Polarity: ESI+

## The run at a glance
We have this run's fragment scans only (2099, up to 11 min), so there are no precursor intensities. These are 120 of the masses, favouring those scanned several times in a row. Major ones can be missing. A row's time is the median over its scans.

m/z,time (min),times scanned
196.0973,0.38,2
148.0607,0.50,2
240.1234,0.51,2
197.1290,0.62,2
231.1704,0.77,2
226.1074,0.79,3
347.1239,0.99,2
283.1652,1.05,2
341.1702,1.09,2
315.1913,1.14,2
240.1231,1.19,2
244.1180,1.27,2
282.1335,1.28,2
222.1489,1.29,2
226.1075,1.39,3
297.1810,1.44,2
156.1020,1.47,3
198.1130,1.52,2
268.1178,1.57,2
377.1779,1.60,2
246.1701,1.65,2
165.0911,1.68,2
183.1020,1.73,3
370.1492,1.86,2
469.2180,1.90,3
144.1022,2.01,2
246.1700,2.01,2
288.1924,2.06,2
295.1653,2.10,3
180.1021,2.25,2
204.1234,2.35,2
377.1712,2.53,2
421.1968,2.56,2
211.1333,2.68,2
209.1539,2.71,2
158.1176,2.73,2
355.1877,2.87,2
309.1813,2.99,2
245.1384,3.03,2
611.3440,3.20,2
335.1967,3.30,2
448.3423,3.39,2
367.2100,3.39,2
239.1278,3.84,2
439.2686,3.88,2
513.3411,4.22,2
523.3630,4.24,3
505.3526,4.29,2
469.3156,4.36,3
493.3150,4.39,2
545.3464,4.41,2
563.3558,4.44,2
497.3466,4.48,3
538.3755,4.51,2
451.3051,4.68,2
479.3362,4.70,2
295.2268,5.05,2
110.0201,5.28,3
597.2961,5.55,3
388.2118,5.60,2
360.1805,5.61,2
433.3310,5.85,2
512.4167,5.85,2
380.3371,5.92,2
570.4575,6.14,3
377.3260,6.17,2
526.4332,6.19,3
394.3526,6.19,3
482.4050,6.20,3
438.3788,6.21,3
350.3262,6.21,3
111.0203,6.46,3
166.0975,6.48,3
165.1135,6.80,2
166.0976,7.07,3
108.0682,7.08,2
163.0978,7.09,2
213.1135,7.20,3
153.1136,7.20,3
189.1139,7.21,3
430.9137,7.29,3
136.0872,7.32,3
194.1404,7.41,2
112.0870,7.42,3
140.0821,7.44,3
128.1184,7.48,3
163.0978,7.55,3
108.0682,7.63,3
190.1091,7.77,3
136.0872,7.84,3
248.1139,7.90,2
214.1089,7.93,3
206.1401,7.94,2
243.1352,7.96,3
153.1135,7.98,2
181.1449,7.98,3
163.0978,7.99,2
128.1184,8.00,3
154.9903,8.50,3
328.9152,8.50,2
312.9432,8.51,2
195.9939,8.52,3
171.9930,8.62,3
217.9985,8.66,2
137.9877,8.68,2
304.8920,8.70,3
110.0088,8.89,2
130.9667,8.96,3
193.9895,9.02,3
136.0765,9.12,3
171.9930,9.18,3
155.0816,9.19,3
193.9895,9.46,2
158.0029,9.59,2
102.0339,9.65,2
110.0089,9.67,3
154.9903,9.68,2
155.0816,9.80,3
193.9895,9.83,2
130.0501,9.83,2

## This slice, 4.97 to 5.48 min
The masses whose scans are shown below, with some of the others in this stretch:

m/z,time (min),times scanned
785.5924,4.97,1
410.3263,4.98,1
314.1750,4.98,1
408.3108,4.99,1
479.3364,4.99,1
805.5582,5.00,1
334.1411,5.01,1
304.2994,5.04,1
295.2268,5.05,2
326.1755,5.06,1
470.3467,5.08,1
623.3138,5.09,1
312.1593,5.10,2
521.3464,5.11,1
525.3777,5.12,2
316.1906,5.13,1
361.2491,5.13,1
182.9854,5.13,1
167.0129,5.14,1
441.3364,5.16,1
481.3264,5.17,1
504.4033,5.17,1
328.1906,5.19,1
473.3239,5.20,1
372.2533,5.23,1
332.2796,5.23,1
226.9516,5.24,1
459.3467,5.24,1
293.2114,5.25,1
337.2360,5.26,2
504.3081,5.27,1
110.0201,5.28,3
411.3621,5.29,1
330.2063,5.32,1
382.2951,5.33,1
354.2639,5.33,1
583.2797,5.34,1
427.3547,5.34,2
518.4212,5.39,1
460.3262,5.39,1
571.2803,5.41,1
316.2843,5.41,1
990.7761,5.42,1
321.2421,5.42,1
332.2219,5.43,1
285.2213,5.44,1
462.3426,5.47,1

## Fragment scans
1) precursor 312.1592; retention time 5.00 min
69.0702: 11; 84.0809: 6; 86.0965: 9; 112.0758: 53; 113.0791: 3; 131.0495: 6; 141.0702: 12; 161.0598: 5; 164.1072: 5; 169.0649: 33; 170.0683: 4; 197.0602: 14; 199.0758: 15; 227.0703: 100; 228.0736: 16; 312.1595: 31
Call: Likely Piperettine, O=C(C=CC=CC=Cc1ccc2c(c1)OCO2)N1CCCCC1 (C19H21NO3, [M+H]+). Class: Benzodioxoles.
Assigned peaks: 69.0702: C5H9+ | 84.0809: C5H10N+ tetrahydropyridinium (piperidine type) | 86.0965: C5H12N+ (piece *N1CCCCC1) | 112.0758: C6H10NO+ (piece *C(=O)N1CCCCC1) | 131.0495: C9H7O+ | 141.0702: C11H9+ | 161.0598: C10H9O2+ | 164.1072: C10H14NO+ (piece *C=CC=CC(=O)N1CCCCC1) | 169.0649: C12H9O+ | 197.0602: C13H9O2+ | 199.0758: C13H11O2+ (piece *C=CC=CC=Cc1ccc2c(c1)OCO2) | 227.0703: C14H11O3+ (piece *C(=O)C=CC=CC=Cc1ccc2c(c1)OCO2) | 312.1595: C19H22NO3+ precursor
Possible structures for C19H21NO3 [M+H]+ (probability): Piperettine, O=C(C=CC=CC=Cc1ccc2c(c1)OCO2)N1CCCCC1, p=72% | other, p=28%

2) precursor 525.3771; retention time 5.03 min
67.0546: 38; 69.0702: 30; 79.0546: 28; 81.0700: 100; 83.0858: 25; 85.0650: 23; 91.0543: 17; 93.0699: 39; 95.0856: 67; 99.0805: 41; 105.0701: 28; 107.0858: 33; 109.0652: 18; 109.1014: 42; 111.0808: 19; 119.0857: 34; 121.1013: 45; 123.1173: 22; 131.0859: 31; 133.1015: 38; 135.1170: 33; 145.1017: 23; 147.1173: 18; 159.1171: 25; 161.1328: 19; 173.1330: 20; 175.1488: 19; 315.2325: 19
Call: Best ion formula, uncertain: C30H53O7+.
Assigned peaks: 67.0546: C5H7+ | 69.0702: C5H9+ | 79.0546: C6H7+ | 81.0700: C6H9+ | 83.0858: C6H11+ | 85.0650: C5H9O+ | 91.0543: C7H7+ | 93.0699: C7H9+ | 95.0856: C7H11+ | 99.0805: C6H11O+ | 105.0701: C8H9+ | 107.0858: C8H11+ | 109.0652: C7H9O+ | 109.1014: C8H13+ | 111.0808: C7H11O+ | 119.0857: C9H11+ | 121.1013: C9H13+ | 123.1173: C9H15+ | 131.0859: C10H11+ | 133.1015: C10H13+ | 135.1170: C10H15+ | 145.1017: C11H13+ | 147.1173: C11H15+ | 159.1171: C12H15+ | 161.1328: C12H17+ | 173.1330: C13H17+ | 175.1488: C13H19+
Possible structures for C30H52O7 [M+H]+ (probability): Cubensic acid, CCC(C)CC(C=C(C)C(O)C(C)C=CC(O)C(C)C=CC(O)C(C)C=C(C)C(O)C(C)C(=O)O)CO, p=10% | other, p=90%

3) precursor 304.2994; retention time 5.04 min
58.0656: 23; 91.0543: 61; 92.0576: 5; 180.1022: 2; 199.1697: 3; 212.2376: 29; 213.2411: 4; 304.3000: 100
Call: [M]+ of C21H38N: Benzododecinium, CCCCCCCCCCCC[N+](C)(C)Cc1ccccc1, or an isomer much like it. Class: Benzene and substituted derivatives.
Assigned peaks: 58.0656: C3H8N+ | 91.0543: C7H7+ | 212.2376: C14H30N+ loss of C7H8 | 304.3000: C21H38N+ precursor

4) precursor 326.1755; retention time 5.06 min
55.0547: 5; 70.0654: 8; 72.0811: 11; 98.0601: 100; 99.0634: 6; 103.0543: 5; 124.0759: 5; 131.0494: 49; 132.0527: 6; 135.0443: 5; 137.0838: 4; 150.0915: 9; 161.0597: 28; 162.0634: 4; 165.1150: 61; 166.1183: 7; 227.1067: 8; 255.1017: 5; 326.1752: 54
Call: The ion is C20H24NO3+. Class: Benzodioxoles.
Assigned peaks: 55.0547: C4H7+ | 70.0654: C4H8N+ | 72.0811: C4H10N+ | 98.0601: C5H8NO+ | 103.0543: C8H7+ | 124.0759: C7H10NO+ | 131.0494: C9H7O+ | 135.0443: C8H7O2+ | 150.0915: C9H12NO+ | 161.0597: C10H9O2+ | 165.1150: C10H15NO+• | 227.1067: C15H15O2+ loss of C5H9NO | 255.1017: C16H15O3+ loss of C4H9N | 326.1752: C20H24NO3+ precursor

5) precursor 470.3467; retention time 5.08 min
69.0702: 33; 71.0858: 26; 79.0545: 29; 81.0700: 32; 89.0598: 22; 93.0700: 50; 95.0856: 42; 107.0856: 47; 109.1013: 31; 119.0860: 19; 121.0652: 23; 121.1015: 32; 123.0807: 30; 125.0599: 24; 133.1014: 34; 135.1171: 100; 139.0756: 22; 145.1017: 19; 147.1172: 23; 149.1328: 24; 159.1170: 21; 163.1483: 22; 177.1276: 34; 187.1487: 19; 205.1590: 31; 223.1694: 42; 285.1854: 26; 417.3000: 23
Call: Best ion formula, uncertain: C26H48NO6+. This ion alone may not settle the call.
Assigned peaks: 69.0702: C5H9+ | 71.0858: C5H11+ | 79.0545: C6H7+ | 81.0700: C6H9+ | 93.0700: C7H9+ | 95.0856: C7H11+ | 107.0856: C8H11+ | 109.1013: C8H13+ | 119.0860: C9H11+ | 121.0652: C8H9O+ | 121.1015: C9H13+ | 123.0807: C8H11O+ | 125.0599: C7H9O2+ | 133.1014: C10H13+ | 135.1171: C10H15+ | 139.0756: C8H11O2+ | 145.1017: C11H13+ | 147.1172: C11H15+ | 149.1328: C11H17+ | 159.1170: C12H15+ | 163.1483: C12H19+ | 177.1276: C12H17O+ | 187.1487: C14H19+ | 205.1590: C14H21O+ | 223.1694: C14H23O2+ | 417.3000: C26H41O4+ loss of 2 H2O + NH3

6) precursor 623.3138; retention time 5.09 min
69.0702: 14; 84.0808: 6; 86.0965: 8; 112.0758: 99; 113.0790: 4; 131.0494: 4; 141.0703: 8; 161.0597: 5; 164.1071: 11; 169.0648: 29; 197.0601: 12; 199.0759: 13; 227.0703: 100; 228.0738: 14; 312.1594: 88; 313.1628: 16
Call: Elutes with scan 1, and the two masses fit one molecule, C19H21NO3, as [M+H]+ there and [2M+H]+ here. So this ion is probably C38H43N2O6+.
Assigned peaks: 69.0702: C5H9+ | 84.0808: C5H10N+ | 86.0965: C5H12N+ | 112.0758: C6H10NO+ | 131.0494: C9H7O+ | 141.0703: C11H9+ | 161.0597: C10H9O2+ | 164.1071: C10H14NO+ | 169.0648: C12H9O+ | 197.0601: C13H9O2+ | 199.0759: C13H11O2+ | 227.0703: C14H11O3+ | 312.1594: C19H22NO3+

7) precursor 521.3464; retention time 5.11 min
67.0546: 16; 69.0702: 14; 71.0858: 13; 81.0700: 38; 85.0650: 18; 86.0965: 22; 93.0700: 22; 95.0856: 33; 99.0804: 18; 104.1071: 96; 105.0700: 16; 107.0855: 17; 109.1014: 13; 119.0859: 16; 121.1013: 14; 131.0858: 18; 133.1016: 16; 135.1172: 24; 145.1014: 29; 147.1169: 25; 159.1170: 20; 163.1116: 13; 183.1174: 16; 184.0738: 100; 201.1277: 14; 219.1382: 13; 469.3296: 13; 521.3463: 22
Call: Low-mass fragments fit 159.1170 C12H15+, 147.1169 C11H15+, 145.1014 C11H13+, 135.1172 C10H15+, 133.1016 C10H13+, 131.0858 C10H11+, 121.1013 C9H13+, 119.0859 C9H11+, 109.1014 C8H13+, 107.0855 C8H11+, 105.0700 C8H9+, 104.1071 C5H14NO+, 99.0804 C6H11O+, 95.0856 C7H11+, 93.0700 C7H9+, 86.0965 C5H12N+, 85.0650 C5H9O+, 81.0700 C6H9+, 71.0858 C5H11+, 69.0702 C5H9+, 67.0546 C5H7+.

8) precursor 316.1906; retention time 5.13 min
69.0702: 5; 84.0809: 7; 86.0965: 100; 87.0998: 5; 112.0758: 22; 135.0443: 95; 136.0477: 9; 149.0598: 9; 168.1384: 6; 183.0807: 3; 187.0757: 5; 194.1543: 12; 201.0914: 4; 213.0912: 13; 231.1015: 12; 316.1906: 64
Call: C19H25NO3, [M+H]+: piperettine or an isomer (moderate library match). O=C(CCCCC=Cc1ccc2c(c1)OCO2)N1CCCCC1.
Assigned peaks: 84.0809: C5H10N+ | 86.0965: C5H12N+ | 112.0758: C6H10NO+ | 135.0443: C8H7O2+ | 187.0757: C12H11O2+ | 194.1543: C12H20NO+ | 213.0912: C14H13O2+ | 231.1015: C14H15O3+ loss of C5H11N | 316.1906: C19H26NO3+ precursor

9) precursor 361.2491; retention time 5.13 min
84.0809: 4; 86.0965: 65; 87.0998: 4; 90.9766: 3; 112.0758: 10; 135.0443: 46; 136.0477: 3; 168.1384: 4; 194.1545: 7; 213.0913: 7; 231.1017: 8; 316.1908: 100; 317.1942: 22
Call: C21H33N2O3+; most likely C21H32N2O3 as [M+H]+. No structure assigned. Class: Benzodioxoles.
Assigned peaks: 84.0809: C5H10N+ | 86.0965: C5H12N+ | 112.0758: C6H10NO+ | 135.0443: C8H7O2+ | 194.1545: C12H20NO+ | 231.1017: C14H15O3+ | 316.1908: C19H26NO3+ loss of C2H7N

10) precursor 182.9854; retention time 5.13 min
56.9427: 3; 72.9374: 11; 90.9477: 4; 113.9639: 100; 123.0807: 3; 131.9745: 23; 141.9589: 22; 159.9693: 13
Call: Reads as inorganic or metal-containing ion.

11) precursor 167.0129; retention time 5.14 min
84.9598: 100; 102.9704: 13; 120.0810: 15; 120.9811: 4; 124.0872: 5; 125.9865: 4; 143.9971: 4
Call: Probably not a sample metabolite as such: calcium adduct ion, CaC5H7N2O2+.

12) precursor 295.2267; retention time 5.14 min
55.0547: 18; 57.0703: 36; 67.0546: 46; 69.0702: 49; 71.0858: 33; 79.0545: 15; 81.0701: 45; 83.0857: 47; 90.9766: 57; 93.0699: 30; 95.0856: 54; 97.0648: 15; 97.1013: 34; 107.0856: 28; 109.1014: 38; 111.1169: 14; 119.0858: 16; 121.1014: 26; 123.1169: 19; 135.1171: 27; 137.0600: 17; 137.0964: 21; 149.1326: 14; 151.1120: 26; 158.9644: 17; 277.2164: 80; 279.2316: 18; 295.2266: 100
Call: C18H31O3+; most likely C18H30O3 as [M+H]+. No structure assigned.
Assigned peaks: 55.0547: C4H7+ | 57.0703: C4H9+ | 67.0546: C5H7+ | 69.0702: C5H9+ | 71.0858: C5H11+ | 79.0545: C6H7+ | 81.0701: C6H9+ | 83.0857: C6H11+ | 93.0699: C7H9+ | 95.0856: C7H11+ | 97.0648: C6H9O+ | 97.1013: C7H13+ | 107.0856: C8H11+ | 109.1014: C8H13+ | 111.1169: C8H15+ | 119.0858: C9H11+ | 121.1014: C9H13+ | 123.1169: C9H15+ | 135.1171: C10H15+ | 137.0600: C8H9O2+ | 137.0964: C9H13O+ | 149.1326: C11H17+ | 151.1120: C10H15O+ | 277.2164: C18H29O2+ loss of H2O | 295.2266: C18H31O3+ precursor

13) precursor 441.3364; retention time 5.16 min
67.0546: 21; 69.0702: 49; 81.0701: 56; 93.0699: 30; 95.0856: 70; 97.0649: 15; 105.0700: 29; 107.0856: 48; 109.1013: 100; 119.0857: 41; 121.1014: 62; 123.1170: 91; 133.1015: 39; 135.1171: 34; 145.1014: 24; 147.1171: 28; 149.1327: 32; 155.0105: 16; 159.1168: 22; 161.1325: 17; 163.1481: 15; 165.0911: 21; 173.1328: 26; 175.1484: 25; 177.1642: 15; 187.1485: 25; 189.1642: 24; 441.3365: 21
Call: The ion is C29H45O3+.
Assigned peaks: 67.0546: C5H7+ | 69.0702: C5H9+ | 81.0701: C6H9+ | 93.0699: C7H9+ | 95.0856: C7H11+ | 97.0649: C6H9O+ | 105.0700: C8H9+ | 107.0856: C8H11+ | 109.1013: C8H13+ | 119.0857: C9H11+ | 121.1014: C9H13+ | 123.1170: C9H15+ | 133.1015: C10H13+ | 135.1171: C10H15+ | 145.1014: C11H13+ | 147.1171: C11H15+ | 149.1327: C11H17+ | 159.1168: C12H15+ | 161.1325: C12H17+ | 163.1481: C12H19+ | 165.0911: C10H13O2+ | 173.1328: C13H17+ | 175.1484: C13H19+ | 177.1642: C13H21+ | 187.1485: C14H19+ | 189.1642: C14H21+ | 441.3365: C29H45O3+ precursor

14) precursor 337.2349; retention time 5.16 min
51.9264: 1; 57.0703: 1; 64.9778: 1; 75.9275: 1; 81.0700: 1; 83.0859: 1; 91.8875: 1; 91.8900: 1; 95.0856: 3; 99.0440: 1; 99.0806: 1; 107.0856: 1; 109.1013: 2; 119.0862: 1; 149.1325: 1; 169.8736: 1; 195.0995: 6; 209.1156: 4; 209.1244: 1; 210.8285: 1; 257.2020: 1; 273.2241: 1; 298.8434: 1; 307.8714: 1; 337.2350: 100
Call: Best ion formula, uncertain: C18H34NaO4+.
Assigned peaks: 57.0703: C4H9+ | 81.0700: C6H9+ | 83.0859: C6H11+ | 95.0856: C7H11+ | 99.0440: C5H7O2+ | 99.0806: C6H11O+ | 107.0856: C8H11+ | 109.1013: C8H13+ | 119.0862: C9H11+ | 149.1325: C11H17+ | 195.0995: C9H16NaO3+ | 209.1156: C10H18NaO3+ | 337.2350: C18H34NaO4+ precursor

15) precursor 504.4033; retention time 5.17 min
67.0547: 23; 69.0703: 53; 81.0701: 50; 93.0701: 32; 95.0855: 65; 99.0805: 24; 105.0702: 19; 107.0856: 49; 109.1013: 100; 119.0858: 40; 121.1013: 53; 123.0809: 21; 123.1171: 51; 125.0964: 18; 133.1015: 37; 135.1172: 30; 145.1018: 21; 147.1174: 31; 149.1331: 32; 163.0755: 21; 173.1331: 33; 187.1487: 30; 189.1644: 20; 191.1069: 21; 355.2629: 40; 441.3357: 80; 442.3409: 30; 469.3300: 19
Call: Low-mass fragments fit 173.1331 C13H17+, 149.1331 C11H17+, 147.1174 C11H15+, 145.1018 C11H13+, 135.1172 C10H15+, 133.1015 C10H13+, 125.0964 C8H13O+, 123.1171 C9H15+, 123.0809 C8H11O+, 121.1013 C9H13+, 119.0858 C9H11+, 109.1013 C8H13+, 107.0856 C8H11+, 105.0702 C8H9+, 99.0805 C6H11O+, 95.0855 C7H11+, 93.0701 C7H9+, 81.0701 C6H9+, 69.0703 C5H9+, 67.0547 C5H7+. Candidate ion formulas, none certain: C31H54NO4+, score 0.45.

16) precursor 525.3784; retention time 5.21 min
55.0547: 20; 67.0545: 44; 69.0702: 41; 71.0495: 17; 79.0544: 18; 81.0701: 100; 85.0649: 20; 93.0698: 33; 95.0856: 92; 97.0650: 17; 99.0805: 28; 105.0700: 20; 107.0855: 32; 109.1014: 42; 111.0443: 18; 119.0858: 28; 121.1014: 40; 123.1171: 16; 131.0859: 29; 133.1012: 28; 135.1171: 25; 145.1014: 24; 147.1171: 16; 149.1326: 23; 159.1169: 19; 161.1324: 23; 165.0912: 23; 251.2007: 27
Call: Best ion formula, uncertain: C30H53O7+.
Assigned peaks: 55.0547: C4H7+ | 67.0545: C5H7+ | 69.0702: C5H9+ | 71.0495: C4H7O+ | 79.0544: C6H7+ | 81.0701: C6H9+ | 85.0649: C5H9O+ | 93.0698: C7H9+ | 95.0856: C7H11+ | 97.0650: C6H9O+ | 99.0805: C6H11O+ | 105.0700: C8H9+ | 107.0855: C8H11+ | 109.1014: C8H13+ | 111.0443: C6H7O2+ | 119.0858: C9H11+ | 121.1014: C9H13+ | 123.1171: C9H15+ | 131.0859: C10H11+ | 133.1012: C10H13+ | 135.1171: C10H15+ | 145.1014: C11H13+ | 147.1171: C11H15+ | 149.1326: C11H17+ | 159.1169: C12H15+ | 161.1324: C12H17+ | 165.0912: C10H13O2+ | 251.2007: C16H27O2+
Possible structures for C30H52O7 [M+H]+ (probability): Cubensic acid, CCC(C)CC(C=C(C)C(O)C(C)C=CC(O)C(C)C=CC(O)C(C)C=C(C)C(O)C(C)C(=O)O)CO, p=10% | other, p=90%

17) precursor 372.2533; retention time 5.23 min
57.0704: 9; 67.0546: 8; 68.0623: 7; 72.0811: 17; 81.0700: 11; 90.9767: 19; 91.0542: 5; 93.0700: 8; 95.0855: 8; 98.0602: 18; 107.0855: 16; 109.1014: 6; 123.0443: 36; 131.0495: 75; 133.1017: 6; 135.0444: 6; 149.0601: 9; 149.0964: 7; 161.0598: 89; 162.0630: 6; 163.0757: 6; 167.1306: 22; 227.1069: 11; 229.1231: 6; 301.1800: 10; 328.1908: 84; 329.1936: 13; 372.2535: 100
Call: C23H34NO3+; most likely C23H33NO3 as [M+H]+. No structure assigned.
Assigned peaks: 57.0704: C4H9+ | 67.0546: C5H7+ | 72.0811: C4H10N+ | 81.0700: C6H9+ | 91.0542: C7H7+ | 93.0700: C7H9+ | 95.0855: C7H11+ | 98.0602: C5H8NO+ | 107.0855: C8H11+ | 109.1014: C8H13+ | 123.0443: C7H7O2+ | 131.0495: C9H7O+ | 133.1017: C10H13+ | 135.0444: C8H7O2+ | 149.0601: C9H9O2+ | 149.0964: C10H13O+ | 161.0598: C10H9O2+ | 163.0757: C10H11O2+ | 227.1069: C15H15O2+ | 229.1231: C15H17O2+ | 301.1800: C19H25O3+ loss of C4H9N | 328.1908: C20H26NO3+ loss of C3H8 | 372.2535: C23H34NO3+ precursor
Possible structures for C23H33NO3 [M+H]+ (probability): CC(C)CNC(=O)C=CC=CCCCCCCC=Cc1ccc(O)c(O)c1 (in silico), p=12% | CC(C)CNC(=O)C=CCCCCCCCC=Cc1ccc2c(c1)OCO2, p=4% | O=C(C=CCCCCCCCCC=Cc1ccc(O)c(O)c1)N1CCCC1 (in silico), p=3% | other, p=81%

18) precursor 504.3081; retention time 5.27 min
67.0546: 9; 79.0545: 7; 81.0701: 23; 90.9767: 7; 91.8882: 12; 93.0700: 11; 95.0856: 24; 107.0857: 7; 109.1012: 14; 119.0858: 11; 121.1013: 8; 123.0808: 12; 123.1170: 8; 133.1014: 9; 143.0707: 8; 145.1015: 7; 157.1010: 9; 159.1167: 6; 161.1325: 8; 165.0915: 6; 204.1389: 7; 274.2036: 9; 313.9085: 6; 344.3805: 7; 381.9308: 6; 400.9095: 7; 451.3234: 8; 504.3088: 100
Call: Low-mass fragments fit 161.1325 C12H17+, 159.1167 C12H15+, 157.1010 C12H13+, 145.1015 C11H13+, 143.0707 C7H11O3+, 133.1014 C10H13+, 123.1170 C9H15+, 123.0808 C8H11O+, 121.1013 C9H13+, 119.0858 C9H11+, 109.1012 C8H13+, 107.0857 C8H11+, 95.0856 C7H11+, 93.0700 C7H9+, 81.0701 C6H9+, 79.0545 C6H7+, 67.0546 C5H7+. Candidate ion formulas, none certain: C25H47NO7P+, score 0.36.

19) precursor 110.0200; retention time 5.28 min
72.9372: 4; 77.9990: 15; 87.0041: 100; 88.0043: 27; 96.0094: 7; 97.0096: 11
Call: Reads as inorganic or metal-containing ion.

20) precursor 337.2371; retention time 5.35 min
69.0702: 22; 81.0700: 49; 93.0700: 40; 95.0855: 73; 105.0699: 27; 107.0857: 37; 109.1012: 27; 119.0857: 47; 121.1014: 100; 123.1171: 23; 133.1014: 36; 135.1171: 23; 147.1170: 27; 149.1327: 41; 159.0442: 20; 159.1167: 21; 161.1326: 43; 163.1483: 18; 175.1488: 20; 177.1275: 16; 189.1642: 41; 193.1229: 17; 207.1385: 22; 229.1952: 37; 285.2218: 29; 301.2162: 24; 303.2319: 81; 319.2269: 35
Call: The ion is C20H33O4+.
Assigned peaks: 69.0702: C5H9+ | 81.0700: C6H9+ | 93.0700: C7H9+ | 95.0855: C7H11+ | 105.0699: C8H9+ | 107.0857: C8H11+ | 109.1012: C8H13+ | 119.0857: C9H11+ | 121.1014: C9H13+ | 123.1171: C9H15+ | 133.1014: C10H13+ | 135.1171: C10H15+ | 147.1170: C11H15+ | 149.1327: C11H17+ | 159.0442: C10H7O2+ | 159.1167: C12H15+ | 161.1326: C12H17+ | 163.1483: C12H19+ | 175.1488: C13H19+ | 177.1275: C12H17O+ | 189.1642: C14H21+ | 193.1229: C12H17O2+ | 207.1385: C13H19O2+ | 229.1952: C17H25+ | 301.2162: C20H29O2+ loss of 2 H2O | 319.2269: C20H31O3+ loss of H2O

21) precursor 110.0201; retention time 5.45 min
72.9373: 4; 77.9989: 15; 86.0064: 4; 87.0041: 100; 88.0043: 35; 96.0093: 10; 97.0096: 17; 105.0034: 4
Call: Reads as inorganic or metal-containing ion.

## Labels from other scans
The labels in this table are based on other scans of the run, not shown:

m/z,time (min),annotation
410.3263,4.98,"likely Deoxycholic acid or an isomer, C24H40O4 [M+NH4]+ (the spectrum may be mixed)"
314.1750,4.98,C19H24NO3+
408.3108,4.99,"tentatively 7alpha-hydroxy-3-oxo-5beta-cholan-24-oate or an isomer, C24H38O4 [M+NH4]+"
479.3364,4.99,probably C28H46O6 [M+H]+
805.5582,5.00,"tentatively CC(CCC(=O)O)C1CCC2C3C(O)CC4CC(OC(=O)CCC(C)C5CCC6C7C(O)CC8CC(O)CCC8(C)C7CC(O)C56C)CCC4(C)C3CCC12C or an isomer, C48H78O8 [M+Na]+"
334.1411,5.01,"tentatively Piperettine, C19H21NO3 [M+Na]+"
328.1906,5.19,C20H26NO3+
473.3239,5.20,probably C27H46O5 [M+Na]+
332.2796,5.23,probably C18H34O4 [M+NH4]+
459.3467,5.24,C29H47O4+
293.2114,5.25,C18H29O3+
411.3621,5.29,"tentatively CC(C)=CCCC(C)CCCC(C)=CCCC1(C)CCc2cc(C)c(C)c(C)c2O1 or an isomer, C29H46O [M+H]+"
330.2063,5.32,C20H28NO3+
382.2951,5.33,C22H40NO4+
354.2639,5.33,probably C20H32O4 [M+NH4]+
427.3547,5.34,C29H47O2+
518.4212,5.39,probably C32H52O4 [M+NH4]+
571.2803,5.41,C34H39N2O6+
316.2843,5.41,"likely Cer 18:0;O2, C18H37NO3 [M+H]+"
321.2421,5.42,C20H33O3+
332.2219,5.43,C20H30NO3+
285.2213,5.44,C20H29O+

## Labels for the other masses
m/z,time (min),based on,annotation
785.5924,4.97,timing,probably [2M+H]+ of the molecule that gives 410.3263 (likely Deoxycholic acid or an isomer)
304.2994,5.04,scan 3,"Benzododecinium or an isomer, C21H38N [M]+, usually a lab contaminant"
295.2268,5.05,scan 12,probably C18H30O3 [M+H]+
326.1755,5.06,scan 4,C20H24NO3+
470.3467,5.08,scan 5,tentatively C26H48NO6+
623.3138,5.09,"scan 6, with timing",probably [2M+H]+ of the molecule that gives 312.1593 (likely Piperettine)
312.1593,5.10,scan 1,"likely Piperettine, C19H21NO3 [M+H]+"
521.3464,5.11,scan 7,unlabelled
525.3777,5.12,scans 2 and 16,tentatively C30H53O7+
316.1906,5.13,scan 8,"tentatively piperettine or an isomer, C19H25NO3 [M+H]+"
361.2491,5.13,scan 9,probably C21H32N2O3 [M+H]+
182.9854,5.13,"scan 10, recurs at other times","probably an inorganic or metal-containing ion (perhaps background, or a peak's tail)"
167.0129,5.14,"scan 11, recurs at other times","probably a calcium adduct ion (perhaps background, or a peak's tail)"
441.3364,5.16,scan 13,C29H45O3+
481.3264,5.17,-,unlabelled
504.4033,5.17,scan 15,unlabelled
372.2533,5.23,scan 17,probably C23H33NO3 [M+H]+
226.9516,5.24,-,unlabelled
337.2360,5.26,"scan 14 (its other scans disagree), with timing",probably [M+Na]+ of the molecule that gives 332.2796 (C18H34O4)
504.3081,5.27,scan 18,unlabelled
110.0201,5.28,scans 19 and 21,probably an inorganic or metal-containing ion
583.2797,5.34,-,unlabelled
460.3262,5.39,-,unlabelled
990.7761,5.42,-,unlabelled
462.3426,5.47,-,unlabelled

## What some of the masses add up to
- At 4.98 min, 2 masses probably come from one molecule, likely Deoxycholic acid or an isomer (C24H40O4): 410.3263 [M+NH4]+ and 785.5924 [2M+H]+.
- At 5.10 min, 2 masses probably come from one molecule, likely Piperettine (C19H21NO3): 312.1593 [M+H]+ and 623.3138 [2M+H]+.
- At 5.23 min, 2 masses probably come from one molecule, C18H34O4: 332.2796 [M+NH4]+ and 337.2360 [M+Na]+.